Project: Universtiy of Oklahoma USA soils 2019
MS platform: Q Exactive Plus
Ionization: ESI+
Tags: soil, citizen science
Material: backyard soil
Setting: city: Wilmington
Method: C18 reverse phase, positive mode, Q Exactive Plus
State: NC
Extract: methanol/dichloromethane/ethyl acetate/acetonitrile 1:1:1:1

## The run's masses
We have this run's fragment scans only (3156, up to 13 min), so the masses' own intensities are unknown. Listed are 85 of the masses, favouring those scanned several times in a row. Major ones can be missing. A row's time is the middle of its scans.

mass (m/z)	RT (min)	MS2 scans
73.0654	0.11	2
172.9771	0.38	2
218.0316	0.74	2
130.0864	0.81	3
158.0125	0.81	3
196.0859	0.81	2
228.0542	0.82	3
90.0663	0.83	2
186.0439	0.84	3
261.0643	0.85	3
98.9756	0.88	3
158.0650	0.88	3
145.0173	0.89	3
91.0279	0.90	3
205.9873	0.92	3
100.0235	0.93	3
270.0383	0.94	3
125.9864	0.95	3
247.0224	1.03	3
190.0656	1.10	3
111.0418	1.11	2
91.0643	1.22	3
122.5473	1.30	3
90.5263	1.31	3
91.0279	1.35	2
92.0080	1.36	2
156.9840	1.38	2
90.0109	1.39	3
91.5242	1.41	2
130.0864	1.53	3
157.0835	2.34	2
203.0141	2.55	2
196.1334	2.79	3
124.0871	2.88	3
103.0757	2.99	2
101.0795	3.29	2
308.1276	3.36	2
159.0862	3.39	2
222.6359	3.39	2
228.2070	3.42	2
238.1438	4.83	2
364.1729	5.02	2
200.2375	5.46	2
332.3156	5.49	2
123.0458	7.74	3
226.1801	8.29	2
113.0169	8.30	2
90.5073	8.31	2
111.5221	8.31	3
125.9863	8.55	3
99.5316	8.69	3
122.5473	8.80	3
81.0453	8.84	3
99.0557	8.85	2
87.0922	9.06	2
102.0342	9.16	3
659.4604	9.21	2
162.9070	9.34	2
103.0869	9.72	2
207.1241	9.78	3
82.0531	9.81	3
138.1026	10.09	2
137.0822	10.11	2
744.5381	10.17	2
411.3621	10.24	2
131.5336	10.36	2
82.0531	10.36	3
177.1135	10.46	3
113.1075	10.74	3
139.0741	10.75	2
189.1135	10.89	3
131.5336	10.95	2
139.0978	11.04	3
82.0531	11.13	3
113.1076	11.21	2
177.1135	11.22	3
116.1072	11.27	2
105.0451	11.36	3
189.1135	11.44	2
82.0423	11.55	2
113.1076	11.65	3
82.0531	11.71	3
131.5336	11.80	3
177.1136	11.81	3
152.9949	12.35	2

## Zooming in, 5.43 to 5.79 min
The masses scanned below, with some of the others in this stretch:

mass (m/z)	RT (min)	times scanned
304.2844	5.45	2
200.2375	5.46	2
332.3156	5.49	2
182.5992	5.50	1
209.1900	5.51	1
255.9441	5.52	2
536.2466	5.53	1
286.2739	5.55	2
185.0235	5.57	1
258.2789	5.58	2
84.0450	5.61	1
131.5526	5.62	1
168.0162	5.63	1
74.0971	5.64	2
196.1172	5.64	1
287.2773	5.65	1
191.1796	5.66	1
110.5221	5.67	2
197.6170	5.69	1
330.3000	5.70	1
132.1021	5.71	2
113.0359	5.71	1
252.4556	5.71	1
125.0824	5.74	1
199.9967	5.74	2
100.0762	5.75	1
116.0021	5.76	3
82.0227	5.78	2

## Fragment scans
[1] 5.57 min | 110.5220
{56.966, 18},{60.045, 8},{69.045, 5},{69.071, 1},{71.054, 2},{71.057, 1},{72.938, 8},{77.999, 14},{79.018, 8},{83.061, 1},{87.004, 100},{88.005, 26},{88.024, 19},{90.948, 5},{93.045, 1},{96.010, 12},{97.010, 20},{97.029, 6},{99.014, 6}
No annotation.

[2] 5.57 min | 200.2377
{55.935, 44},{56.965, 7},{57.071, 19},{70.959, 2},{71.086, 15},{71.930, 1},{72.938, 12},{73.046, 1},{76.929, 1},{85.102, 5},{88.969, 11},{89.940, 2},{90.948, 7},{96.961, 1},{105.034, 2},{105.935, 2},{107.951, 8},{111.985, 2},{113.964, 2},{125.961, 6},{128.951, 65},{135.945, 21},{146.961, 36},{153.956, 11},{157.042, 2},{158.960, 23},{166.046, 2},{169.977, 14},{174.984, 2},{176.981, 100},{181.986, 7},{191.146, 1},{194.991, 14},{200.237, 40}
Best ion formula, uncertain: C13H30N+. This spectrum alone may not be enough to confirm it. Much of the strong signal is not assigned to this ion.

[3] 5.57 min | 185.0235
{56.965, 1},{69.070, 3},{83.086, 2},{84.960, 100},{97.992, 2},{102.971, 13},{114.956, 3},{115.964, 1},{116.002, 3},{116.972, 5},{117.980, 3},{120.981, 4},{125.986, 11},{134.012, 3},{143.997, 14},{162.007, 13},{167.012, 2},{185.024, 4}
Reads as calcium adduct ion (CaC5H9N2O3+). (p = 0.93)

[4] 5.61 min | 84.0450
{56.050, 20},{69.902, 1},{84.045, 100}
C4H6NO+; most likely C4H5NO as [M+H]+. No structure assigned. A better scan would help confirm this. (p = 0.75).
Fragment ions: m/z 56.050 C3H6N+ (loss of CO); m/z 84.045 precursor

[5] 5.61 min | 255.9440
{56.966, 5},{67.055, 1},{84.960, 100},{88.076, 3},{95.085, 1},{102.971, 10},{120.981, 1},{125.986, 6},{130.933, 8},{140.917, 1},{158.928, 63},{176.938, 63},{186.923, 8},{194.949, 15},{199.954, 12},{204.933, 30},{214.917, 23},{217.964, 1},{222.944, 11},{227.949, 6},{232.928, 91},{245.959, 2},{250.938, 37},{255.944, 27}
Likely inorganic or metal-containing ion. (p = 0.80)

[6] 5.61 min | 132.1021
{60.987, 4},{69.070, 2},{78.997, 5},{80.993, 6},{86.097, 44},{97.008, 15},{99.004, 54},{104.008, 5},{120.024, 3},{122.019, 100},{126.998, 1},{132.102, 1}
Composition C6H14NO2+; not identified further. Much of the strong signal is not assigned to this ion.

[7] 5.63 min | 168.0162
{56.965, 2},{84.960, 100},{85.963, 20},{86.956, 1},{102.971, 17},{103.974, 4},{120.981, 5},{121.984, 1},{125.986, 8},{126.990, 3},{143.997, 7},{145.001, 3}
Likely inorganic or metal-containing ion. (p = 0.80)

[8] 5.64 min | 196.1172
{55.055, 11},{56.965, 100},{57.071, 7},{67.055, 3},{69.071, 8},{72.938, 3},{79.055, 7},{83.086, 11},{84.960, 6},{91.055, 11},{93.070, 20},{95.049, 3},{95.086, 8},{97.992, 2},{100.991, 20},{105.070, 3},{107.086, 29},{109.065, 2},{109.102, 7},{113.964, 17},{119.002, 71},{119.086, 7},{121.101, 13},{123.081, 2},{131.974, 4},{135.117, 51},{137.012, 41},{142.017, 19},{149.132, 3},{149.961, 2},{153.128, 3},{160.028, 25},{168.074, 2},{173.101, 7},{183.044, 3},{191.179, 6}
Fragments with one fitting formula: 135.117 C10H15+, 121.101 C9H13+, 119.086 C9H11+, 109.102 C8H13+, 107.086 C8H11+, 95.086 C7H11+, 93.070 C7H9+, 91.055 C7H7+, 83.086 C6H11+, 79.055 C6H7+, 69.071 C5H9+, 57.071 C4H9+, 55.055 C4H7+.

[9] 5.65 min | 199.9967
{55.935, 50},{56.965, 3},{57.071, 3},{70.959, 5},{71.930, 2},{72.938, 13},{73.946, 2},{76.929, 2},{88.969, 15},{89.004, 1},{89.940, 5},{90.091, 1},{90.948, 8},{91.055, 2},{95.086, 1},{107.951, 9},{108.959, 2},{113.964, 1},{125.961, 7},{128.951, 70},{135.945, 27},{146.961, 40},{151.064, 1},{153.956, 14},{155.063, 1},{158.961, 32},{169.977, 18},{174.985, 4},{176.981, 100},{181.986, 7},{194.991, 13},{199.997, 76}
Likely inorganic or metal-containing ion. (p = 0.80)

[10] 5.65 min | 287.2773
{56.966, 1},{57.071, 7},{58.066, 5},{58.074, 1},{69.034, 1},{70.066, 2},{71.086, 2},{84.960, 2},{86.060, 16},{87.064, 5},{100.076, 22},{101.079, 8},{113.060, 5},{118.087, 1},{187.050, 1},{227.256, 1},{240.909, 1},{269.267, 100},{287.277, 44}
Composition C17H36NO2+; not identified further. What was isolated is the M+1 isotope of that ion.

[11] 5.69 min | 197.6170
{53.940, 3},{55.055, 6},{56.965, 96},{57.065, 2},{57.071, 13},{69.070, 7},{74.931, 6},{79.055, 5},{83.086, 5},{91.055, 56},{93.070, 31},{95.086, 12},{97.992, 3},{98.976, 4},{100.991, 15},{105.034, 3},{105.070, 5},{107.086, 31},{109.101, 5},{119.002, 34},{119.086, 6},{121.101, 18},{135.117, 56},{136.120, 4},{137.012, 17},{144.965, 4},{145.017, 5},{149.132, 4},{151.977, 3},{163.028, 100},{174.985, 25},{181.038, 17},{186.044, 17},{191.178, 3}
Unknown.

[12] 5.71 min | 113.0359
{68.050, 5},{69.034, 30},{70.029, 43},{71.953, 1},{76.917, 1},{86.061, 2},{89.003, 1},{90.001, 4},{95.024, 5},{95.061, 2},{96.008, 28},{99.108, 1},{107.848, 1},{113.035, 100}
Tentatively Uracil, O=c1cc[nH]c(=O)[nH]1 (C4H4N2O2, [M+H]+). (p = 0.52).
Fragment ions: m/z 70.029 C3H4NO+ (loss of HNCO); m/z 95.024 C4H3N2O+ (loss of H2O); m/z 96.008 C4H2NO2+ (loss of NH3); m/z 113.035 precursor
Possible structures for C4H4N2O2 [M+H]+ (probability): Uracil, O=c1cc[nH]c(=O)[nH]1 (52%); none of these (48%)

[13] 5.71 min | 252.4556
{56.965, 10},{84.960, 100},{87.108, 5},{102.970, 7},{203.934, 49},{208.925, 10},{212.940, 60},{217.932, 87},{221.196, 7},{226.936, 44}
Likely inorganic or metal-containing ion. (p = 0.80)

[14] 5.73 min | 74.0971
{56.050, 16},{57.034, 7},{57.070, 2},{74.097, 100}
Best ion formula, uncertain: C4H12N+.

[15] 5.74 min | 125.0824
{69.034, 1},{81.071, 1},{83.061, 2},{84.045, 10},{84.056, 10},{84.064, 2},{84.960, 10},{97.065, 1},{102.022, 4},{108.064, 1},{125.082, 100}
Composition C5H9N4+; not identified further.

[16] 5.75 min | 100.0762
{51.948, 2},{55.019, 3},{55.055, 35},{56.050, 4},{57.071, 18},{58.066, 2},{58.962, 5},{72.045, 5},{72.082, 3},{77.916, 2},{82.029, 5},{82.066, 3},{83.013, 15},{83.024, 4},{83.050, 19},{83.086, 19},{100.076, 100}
C5H10NO+; most likely C5H9NO as [M+H]+. No structure assigned. (p = 0.72).
Fragment ions: m/z 55.019 C3H3O+ (loss of C2H7N); m/z 55.055 C4H7+ (loss of CH3NO); m/z 56.050 C3H6N+ (loss of C2H4O); m/z 57.071 C4H9+ (loss of HNCO); m/z 58.066 C3H8N+ (loss of C2H2O); m/z 72.045 C3H6NO+ (loss of C2H4); m/z 72.082 C4H10N+ (loss of CO); m/z 82.066 C5H8N+ (loss of H2O); m/z 83.050 C5H7O+ (loss of NH3); m/z 100.076 precursor

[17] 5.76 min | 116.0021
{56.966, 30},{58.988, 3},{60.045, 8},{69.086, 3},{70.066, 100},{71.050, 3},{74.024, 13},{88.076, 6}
No confident match or formula.

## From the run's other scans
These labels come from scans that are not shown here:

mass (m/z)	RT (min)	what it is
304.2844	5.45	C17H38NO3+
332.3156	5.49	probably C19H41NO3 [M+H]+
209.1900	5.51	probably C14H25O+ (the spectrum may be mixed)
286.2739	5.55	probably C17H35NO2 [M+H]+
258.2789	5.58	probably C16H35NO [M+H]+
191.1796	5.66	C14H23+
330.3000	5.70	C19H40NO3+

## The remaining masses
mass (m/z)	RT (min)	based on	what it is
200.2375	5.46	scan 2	tentatively C13H30N+ (the spectrum may be mixed)
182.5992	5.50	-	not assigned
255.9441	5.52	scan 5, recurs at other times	probably an inorganic or metal-containing ion (perhaps background, or a peak's tail)
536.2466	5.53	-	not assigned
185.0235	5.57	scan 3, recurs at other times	probably a calcium adduct ion (perhaps background, or a peak's tail)
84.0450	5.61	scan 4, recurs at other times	probably C4H5NO [M+H]+ (perhaps background, or a peak's tail)
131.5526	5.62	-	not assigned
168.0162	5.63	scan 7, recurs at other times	probably an inorganic or metal-containing ion (perhaps background, or a peak's tail)
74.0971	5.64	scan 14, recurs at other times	tentatively C4H12N+ (perhaps background, or a peak's tail)
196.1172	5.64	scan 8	not assigned
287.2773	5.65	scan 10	perhaps an isotope peak of C17H36NO2+
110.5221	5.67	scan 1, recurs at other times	not assigned (perhaps background, or a peak's tail)
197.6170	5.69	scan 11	not assigned
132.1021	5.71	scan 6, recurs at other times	probably C6H14NO2+ (the spectrum may be mixed) (perhaps background, or a peak's tail)
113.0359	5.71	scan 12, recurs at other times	tentatively Uracil, C4H4N2O2 [M+H]+ (perhaps background, or a peak's tail)
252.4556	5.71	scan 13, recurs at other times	probably an inorganic or metal-containing ion (perhaps background, or a peak's tail)
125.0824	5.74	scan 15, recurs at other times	probably C5H9N4+ (perhaps background, or a peak's tail)
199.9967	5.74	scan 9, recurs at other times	probably an inorganic or metal-containing ion (perhaps background, or a peak's tail)
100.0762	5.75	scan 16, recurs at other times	probably C5H9NO [M+H]+ (perhaps background, or a peak's tail)
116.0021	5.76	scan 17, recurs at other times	not assigned (perhaps background, or a peak's tail)
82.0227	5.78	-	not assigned